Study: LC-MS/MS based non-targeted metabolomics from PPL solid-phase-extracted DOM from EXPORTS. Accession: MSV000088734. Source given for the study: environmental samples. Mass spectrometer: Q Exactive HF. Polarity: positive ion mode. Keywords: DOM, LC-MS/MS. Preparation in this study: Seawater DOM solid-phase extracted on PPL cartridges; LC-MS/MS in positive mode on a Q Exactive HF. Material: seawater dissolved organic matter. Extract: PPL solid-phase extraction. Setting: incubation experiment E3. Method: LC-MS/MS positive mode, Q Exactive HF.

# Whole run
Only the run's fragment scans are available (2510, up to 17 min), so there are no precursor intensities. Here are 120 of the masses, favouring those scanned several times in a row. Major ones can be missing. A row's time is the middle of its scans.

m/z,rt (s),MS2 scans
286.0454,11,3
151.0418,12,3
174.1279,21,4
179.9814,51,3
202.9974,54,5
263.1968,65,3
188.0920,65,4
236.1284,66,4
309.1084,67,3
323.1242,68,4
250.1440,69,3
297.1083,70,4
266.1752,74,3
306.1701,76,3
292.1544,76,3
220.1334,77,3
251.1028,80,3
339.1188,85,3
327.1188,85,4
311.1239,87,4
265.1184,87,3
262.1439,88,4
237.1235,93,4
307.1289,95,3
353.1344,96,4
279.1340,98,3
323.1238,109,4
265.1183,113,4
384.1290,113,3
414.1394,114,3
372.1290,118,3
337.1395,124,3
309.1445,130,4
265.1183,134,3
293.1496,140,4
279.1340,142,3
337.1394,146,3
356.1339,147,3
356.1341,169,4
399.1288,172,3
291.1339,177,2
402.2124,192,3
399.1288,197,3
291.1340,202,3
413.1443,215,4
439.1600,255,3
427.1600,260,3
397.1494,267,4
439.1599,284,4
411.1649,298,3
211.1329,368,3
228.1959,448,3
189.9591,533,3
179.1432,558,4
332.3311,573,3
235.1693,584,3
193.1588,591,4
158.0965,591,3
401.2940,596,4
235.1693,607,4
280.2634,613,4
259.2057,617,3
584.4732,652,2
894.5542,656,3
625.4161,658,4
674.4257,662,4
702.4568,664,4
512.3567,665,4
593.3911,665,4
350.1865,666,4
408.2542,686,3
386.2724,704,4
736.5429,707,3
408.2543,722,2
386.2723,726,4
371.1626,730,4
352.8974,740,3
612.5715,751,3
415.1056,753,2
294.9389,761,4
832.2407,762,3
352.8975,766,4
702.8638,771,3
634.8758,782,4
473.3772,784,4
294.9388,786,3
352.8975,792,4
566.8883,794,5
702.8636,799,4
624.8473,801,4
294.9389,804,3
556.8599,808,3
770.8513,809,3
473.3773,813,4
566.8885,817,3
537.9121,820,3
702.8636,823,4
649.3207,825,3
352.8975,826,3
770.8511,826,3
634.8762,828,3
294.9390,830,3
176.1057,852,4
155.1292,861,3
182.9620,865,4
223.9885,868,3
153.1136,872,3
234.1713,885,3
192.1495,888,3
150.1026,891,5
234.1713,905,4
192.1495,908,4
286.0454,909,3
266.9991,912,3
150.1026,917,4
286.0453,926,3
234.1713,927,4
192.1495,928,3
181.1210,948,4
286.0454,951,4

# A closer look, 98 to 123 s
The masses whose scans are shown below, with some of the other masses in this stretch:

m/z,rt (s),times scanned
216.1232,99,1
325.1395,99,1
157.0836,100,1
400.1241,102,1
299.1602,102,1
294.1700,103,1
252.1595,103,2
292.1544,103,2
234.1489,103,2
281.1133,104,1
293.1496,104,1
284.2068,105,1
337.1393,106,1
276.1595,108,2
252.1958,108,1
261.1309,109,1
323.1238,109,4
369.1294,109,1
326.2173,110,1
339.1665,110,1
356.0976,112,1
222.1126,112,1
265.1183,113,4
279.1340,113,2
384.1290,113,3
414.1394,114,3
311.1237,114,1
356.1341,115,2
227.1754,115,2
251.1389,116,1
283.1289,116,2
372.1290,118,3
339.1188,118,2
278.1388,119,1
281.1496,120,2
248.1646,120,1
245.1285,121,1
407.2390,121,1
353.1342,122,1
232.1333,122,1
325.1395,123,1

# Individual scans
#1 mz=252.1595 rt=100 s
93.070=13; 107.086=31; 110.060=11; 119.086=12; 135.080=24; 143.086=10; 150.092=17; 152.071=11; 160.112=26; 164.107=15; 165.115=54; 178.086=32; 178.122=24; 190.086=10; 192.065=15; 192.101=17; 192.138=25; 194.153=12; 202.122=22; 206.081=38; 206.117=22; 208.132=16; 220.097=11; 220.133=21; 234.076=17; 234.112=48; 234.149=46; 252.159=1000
Composition C14H22NO3+; not identified further.
Peaks:
- 252.159 C14H22NO3+ (precursor)
- 234.149 C14H20NO2+ loss of H2O
- 220.133 C13H18NO2+ loss of CH4O
- 206.117 C12H16NO2+ loss of C2H6O
- 192.138 C12H18NO+ loss of C2H4O2
- 190.086 C11H12NO2+
- 178.122 C11H16NO+ loss of C3H6O2
- 178.086 C10H12NO2+ loss of C4H10O
- 165.115 C10H15NO+•
- 164.107 C10H14NO+ loss of C4H8O2
- 160.112 C11H14N+ loss of C3H8O3
- 152.071 C8H10NO2+ loss of C6H12O
- 150.092 C9H12NO+ loss of C5H10O2
- 143.086 C11H11+
- 135.080 C9H11O+ loss of C5H11NO2
- 119.086 C9H11+ loss of C5H11NO3
- 110.060 C6H8NO+ loss of C8H14O2
- 107.086 C8H11+ loss of C6H11NO3
- 93.070 C7H9+ loss of C7H13NO3

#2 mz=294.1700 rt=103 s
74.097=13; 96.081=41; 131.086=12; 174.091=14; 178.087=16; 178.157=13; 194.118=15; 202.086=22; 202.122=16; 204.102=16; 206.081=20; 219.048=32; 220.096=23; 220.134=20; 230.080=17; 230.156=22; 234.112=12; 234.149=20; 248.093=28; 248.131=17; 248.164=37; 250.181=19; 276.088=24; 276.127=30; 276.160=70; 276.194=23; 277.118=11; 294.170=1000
Composition C16H24NO4+; not identified further.
Peaks:
- 294.170 C16H24NO4+ (precursor)
- 276.160 C16H22NO3+ loss of H2O
- 250.181 C15H24NO2+ loss of CO2
- 248.164 C15H22NO2+ loss of CH2O2
- 234.149 C14H20NO2+ loss of C2H4O2
- 230.156 C15H20NO+ loss of CH2O2 + H2O
- 220.134 C13H18NO2+ loss of C3H6O2
- 206.081 C11H12NO3+ loss of C5H12O
- 204.102 C12H14NO2+ loss of C4H10O2
- 194.118 C11H16NO2+ loss of C5H8O2
- 178.087 C10H12NO2+ loss of C6H12O2
- 131.086 C10H11+ loss of C6H13NO4
- 96.081 C6H10N+ loss of C10H14O4
- 74.097 C4H12N+

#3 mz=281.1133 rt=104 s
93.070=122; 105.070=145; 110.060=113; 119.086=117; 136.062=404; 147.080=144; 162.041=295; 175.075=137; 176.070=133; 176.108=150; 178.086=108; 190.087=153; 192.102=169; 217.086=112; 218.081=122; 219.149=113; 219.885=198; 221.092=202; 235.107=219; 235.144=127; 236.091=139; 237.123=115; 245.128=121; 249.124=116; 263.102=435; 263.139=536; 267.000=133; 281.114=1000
Tentative composition C13H17N2O5+.
Peaks:
- 281.114 C13H17N2O5+ (precursor)
- 221.092 C11H13N2O3+ loss of C2H4O2
- 218.081 C12H12NO3+ loss of CH5NO2
- 192.102 C11H14NO2+ loss of C2H3NO3
- 190.087 C11H12NO2+ loss of C2H5NO3
- 178.086 C10H12NO2+ loss of C3H5NO3
- 176.108 C11H14NO+ loss of C2H3NO4
- 176.070 C10H10NO2+ loss of C3H7NO3
- 175.075 C11H11O2+ loss of C2H6N2O3
- 162.041 C5H8NO5+ loss of C8H9N
- 147.080 C10H11O+ loss of C3H6N2O4
- 119.086 C9H11+ loss of C4H6N2O5
- 110.060 C6H8NO+ loss of C7H9NO4
- 105.070 C8H9+ loss of C5H8N2O5
- 93.070 C7H9+ loss of C6H8N2O5

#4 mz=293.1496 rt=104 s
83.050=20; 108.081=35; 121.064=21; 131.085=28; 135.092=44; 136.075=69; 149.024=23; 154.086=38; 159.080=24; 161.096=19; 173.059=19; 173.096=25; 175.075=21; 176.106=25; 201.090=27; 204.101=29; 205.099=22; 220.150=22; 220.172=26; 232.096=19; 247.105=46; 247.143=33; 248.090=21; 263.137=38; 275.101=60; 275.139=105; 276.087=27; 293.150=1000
C15H21N2O4+; most likely C15H20N2O4 as [M+H]+. No structure assigned.

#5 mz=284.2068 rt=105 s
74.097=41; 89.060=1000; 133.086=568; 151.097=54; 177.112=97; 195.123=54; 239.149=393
[M+NH4]+ of C12H26O6; best candidate, uncertain: 3,6,9,12,15-Pentaoxaheptadecan-1-ol, CCOCCOCCOCCOCCOCCO.
Peaks:
- 239.149 C10H23O6+ loss of C2H7N
- 195.123 C8H19O5+ loss of C4H11NO
- 151.097 C6H15O4+ loss of C6H15NO2
- 133.086 C6H13O3+
- 89.060 C4H9O2+
Structure candidates for C12H26O6 [M+NH4]+, most likely first:
- 3,6,9,12,15-Pentaoxaheptadecan-1-ol, CCOCCOCCOCCOCCOCCO: 0.53
- something else: 0.47

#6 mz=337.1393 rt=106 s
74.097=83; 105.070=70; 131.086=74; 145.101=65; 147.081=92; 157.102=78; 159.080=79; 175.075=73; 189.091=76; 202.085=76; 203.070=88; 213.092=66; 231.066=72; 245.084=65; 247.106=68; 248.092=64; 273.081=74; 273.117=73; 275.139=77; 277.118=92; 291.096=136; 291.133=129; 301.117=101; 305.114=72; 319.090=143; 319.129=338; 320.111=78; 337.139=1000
C16H21N2O6+; most likely C16H20N2O6 as [M+H]+. No structure assigned. This scan alone may not settle the call.
Peaks:
- 337.139 C16H21N2O6+ (precursor)
- 305.114 C15H17N2O5+ loss of CH4O
- 248.092 C13H14NO4+ loss of C3H7NO2
- 231.066 C13H11O4+ loss of C3H10N2O2
- 213.092 C14H13O2+ loss of C2H8N2O4
- 203.070 C12H11O3+ loss of C4H10N2O3
- 189.091 C12H13O2+ loss of C4H8N2O4
- 175.075 C11H11O2+ loss of C5H10N2O4
- 157.102 C12H13+ loss of C4H8N2O6
- 147.081 C10H11O+ loss of C6H10N2O5
- 145.101 C11H13+ loss of C5H8N2O6
- 131.086 C10H11+
- 105.070 C8H9+
- 74.097 C4H12N+

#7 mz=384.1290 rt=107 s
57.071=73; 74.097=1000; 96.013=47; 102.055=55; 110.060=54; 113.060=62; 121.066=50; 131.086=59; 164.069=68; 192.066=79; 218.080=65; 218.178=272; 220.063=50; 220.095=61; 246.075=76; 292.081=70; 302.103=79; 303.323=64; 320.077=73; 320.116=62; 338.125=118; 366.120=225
Tentative composition C17H22NO9+.
Peaks:
- 366.120 C17H20NO8+ loss of H2O
- 338.125 C16H20NO7+ loss of CH2O2
- 320.077 C15H14NO7+
- 302.103 C16H16NO5+
- 192.066 C10H10NO3+ loss of C7H12O6
- 131.086 C10H11+
- 121.066 C8H9O+
- 113.060 C6H9O2+
- 110.060 C6H8NO+
- 102.055 C4H8NO2+
- 74.097 C4H12N+
- 57.071 C4H9+

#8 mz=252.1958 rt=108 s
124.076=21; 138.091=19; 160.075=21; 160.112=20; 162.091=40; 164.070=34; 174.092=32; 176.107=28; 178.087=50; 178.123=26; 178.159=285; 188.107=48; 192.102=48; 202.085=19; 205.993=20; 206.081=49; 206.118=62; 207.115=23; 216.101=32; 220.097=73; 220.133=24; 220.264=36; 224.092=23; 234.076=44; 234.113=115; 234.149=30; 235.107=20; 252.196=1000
Tentative composition C15H26NO2+.

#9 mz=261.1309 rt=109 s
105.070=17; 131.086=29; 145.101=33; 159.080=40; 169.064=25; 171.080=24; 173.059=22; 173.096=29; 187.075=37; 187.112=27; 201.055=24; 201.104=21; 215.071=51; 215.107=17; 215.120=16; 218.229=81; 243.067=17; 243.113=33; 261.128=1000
Fragments with one fitting formula: 173.096 C12H13O+, 131.086 C10H11+, 105.070 C8H9+.

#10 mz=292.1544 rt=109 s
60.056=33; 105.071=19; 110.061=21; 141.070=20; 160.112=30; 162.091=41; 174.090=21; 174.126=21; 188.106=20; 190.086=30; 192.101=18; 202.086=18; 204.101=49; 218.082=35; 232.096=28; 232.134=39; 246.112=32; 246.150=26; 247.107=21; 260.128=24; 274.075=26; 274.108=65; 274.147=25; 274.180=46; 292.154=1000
C16H22NO4+; most likely C16H21NO4 as [M+H]+. No structure assigned.

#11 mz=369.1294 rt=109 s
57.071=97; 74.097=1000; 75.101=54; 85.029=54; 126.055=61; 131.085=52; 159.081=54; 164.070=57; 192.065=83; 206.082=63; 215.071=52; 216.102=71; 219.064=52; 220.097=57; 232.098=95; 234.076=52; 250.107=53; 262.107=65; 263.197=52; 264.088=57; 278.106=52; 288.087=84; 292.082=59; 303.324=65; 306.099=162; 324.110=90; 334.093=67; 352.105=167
Level 4: C16H20N2O8 | [M+H]+.
Peaks:
- 352.105 C16H18NO8+ loss of NH3
- 334.093 C16H16NO7+ loss of H2O + NH3
- 306.099 C15H16NO6+ loss of CH5NO2
- 292.082 C14H14NO6+ loss of C2H7NO2
- 288.087 C15H14NO5+
- 264.088 C13H14NO5+ loss of C3H7NO3
- 262.107 C14H16NO4+ loss of C2H5NO4
- 250.107 C13H16NO4+ loss of C3H5NO4
- 234.076 C12H12NO4+ loss of C4H9NO4
- 232.098 C13H14NO3+ loss of C3H7NO5
- 220.097 C12H14NO3+ loss of C4H7NO5
- 216.102 C13H14NO2+ loss of C3H7NO6
- 215.071 C13H11O3+ loss of C3H10N2O5
- 206.082 C11H12NO3+ loss of C5H9NO5
- 159.081 C11H11O+
- 131.085 C10H11+
- 126.055 C6H8NO2+
- 85.029 C4H5O2+
- 74.097 C4H12N+
- 57.071 C4H9+

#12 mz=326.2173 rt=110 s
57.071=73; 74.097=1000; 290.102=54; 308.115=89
Fragments with one fitting formula: 74.097 C4H12N+. Tentative formulas, best first: C14H32NO7+ 0.44.

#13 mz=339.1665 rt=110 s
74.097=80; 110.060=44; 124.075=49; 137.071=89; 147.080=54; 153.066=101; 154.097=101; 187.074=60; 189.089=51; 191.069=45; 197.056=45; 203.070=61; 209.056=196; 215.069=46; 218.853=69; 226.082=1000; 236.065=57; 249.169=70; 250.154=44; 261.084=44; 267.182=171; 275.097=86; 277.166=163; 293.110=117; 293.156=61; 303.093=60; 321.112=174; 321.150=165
Fragments with one fitting formula: 153.066 C7H9N2O2+, 74.097 C4H12N+.

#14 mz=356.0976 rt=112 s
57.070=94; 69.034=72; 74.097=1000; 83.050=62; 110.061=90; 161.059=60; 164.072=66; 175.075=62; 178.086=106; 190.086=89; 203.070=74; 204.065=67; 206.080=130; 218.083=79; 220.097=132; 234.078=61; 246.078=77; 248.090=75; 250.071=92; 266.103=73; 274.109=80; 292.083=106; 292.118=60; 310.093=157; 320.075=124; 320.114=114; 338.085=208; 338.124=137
Tentative composition C15H18NO9+.
Peaks:
- 310.093 C14H16NO7+ loss of CH2O2
- 292.083 C14H14NO6+ loss of CH2O2 + H2O
- 266.103 C13H16NO5+ loss of C2H2O4
- 250.071 C12H12NO5+ loss of C3H6O4
- 246.078 C13H12NO4+ loss of C2H6O5
- 220.097 C12H14NO3+ loss of C3H4O6
- 218.083 C12H12NO3+ loss of C3H6O6
- 203.070 C12H11O3+ loss of C3H7NO6
- 190.086 C11H12NO2+ loss of C4H6O7
- 175.075 C11H11O2+ loss of C4H7NO7
- 164.072 C9H10NO2+ loss of C6H8O7
- 110.061 C6H8NO+
- 83.050 C5H7O+
- 74.097 C4H12N+
- 69.034 C4H5O+
- 57.070 C4H9+

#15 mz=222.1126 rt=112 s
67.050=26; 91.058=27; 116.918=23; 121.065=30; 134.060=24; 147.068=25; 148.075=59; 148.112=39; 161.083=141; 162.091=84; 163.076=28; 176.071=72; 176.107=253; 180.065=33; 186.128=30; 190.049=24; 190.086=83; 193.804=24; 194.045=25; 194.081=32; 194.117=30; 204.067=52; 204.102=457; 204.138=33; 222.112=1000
C12H16NO3+; most likely C12H15NO3 as [M+H]+. No structure assigned.
Peaks:
- 222.112 C12H16NO3+ (precursor)
- 204.102 C12H14NO2+ loss of H2O
- 194.081 C10H12NO3+ loss of C2H4
- 180.065 C9H10NO3+ loss of C3H6
- 176.107 C11H14NO+ loss of CH2O2
- 176.071 C10H10NO2+ loss of C2H6O
- 163.076 C10H11O2+ loss of C2H5NO
- 162.091 C10H12NO+ loss of C2H4O2
- 161.083 C10H11NO+•
- 148.112 C10H14N+ loss of C2H2O3
- 148.075 C9H10NO+ loss of C3H6O2
- 134.060 C8H8NO+ loss of C4H8O2
- 121.065 C8H9O+ loss of C4H7NO2

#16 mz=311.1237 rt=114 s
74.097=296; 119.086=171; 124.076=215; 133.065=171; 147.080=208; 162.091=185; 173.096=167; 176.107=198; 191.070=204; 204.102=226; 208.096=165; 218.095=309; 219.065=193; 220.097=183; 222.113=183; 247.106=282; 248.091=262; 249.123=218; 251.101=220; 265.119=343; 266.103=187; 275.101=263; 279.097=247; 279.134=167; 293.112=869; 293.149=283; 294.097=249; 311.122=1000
Precursor loses NH3 to 294.097, CH3NO to 266.103, CH2O2 to 265.119. Fragments with one fitting formula: 133.065 C9H9O+, 124.076 C7H10NO+, 119.086 C9H11+, 74.097 C4H12N+.

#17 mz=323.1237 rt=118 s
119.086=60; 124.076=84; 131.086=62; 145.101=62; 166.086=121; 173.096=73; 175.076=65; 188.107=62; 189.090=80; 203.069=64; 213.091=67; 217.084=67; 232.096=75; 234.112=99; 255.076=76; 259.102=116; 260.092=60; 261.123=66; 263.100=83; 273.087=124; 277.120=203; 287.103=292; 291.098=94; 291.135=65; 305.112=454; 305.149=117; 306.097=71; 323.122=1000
Precursor loses CH4O to 291.098, 2 H2O to 287.103, CH2O2 to 277.120. Fragments with one fitting formula: 145.101 C11H13+, 131.086 C10H11+, 124.076 C7H10NO+, 119.086 C9H11+.

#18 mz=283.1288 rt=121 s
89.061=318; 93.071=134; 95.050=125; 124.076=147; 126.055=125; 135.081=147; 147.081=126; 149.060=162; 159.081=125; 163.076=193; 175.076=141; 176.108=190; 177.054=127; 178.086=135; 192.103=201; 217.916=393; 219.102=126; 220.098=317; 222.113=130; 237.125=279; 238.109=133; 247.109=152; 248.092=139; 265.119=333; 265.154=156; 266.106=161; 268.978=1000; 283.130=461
Tentative composition C13H19N2O5+.
Peaks:
- 283.130 C13H19N2O5+ (precursor)
- 265.119 C13H17N2O4+ loss of H2O
- 248.092 C13H14NO4+ loss of H2O + NH3
- 247.109 C13H15N2O3+ loss of 2 H2O
- 238.109 C12H16NO4+ loss of CH3NO
- 237.125 C12H17N2O3+ loss of CH2O2
- 222.113 C12H16NO3+ loss of CH3NO2
- 220.098 C12H14NO3+ loss of CH5NO2
- 192.103 C11H14NO2+ loss of C2H5NO3
- 178.086 C10H12NO2+ loss of C3H7NO3
- 177.054 C10H9O3+ loss of C3H10N2O2
- 176.108 C11H14NO+ loss of C2H5NO4
- 175.076 C11H11O2+ loss of C2H8N2O3
- 163.076 C10H11O2+ loss of C3H8N2O3
- 159.081 C11H11O+ loss of C2H8N2O4
- 149.060 C9H9O2+ loss of C4H10N2O3
- 147.081 C10H11O+ loss of C3H8N2O4
- 135.081 C9H11O+ loss of C4H8N2O4
- 126.055 C6H8NO2+ loss of C7H11NO3
- 124.076 C7H10NO+ loss of C6H9NO4
- 95.050 C6H7O+ loss of C7H12N2O4
- 93.071 C7H9+ loss of C6H10N2O5
- 89.061 C4H9O2+ loss of C9H10N2O3

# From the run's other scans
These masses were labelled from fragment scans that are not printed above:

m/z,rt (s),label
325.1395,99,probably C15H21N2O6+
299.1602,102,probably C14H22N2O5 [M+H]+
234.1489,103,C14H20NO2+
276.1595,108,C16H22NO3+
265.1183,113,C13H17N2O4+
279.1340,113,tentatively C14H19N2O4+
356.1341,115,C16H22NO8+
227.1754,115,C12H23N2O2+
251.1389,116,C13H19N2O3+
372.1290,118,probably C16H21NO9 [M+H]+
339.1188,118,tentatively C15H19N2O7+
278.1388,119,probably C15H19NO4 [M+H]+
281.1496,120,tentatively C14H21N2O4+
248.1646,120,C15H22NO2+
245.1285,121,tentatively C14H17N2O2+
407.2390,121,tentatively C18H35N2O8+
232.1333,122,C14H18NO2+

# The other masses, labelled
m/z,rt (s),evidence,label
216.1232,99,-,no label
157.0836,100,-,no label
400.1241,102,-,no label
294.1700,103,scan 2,C16H24NO4+
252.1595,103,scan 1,C14H22NO3+
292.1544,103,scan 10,probably C16H21NO4 [M+H]+
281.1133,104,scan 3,tentatively C13H17N2O5+
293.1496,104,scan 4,probably C15H20N2O4 [M+H]+
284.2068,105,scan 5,"tentatively 3,6,9,12,15-Pentaoxaheptadecan-1-ol, C12H26O6 [M+NH4]+, usually a lab contaminant"
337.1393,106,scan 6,probably C16H20N2O6 [M+H]+
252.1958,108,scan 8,tentatively C15H26NO2+
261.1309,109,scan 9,no label
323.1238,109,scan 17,no label
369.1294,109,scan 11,probably C16H20N2O8 [M+H]+
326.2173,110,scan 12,no label
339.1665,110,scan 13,no label
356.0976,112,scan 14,tentatively C15H18NO9+
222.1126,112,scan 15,probably C12H15NO3 [M+H]+
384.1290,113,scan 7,tentatively C17H22NO9+
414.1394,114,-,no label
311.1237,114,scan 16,no label
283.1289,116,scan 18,tentatively C13H19N2O5+
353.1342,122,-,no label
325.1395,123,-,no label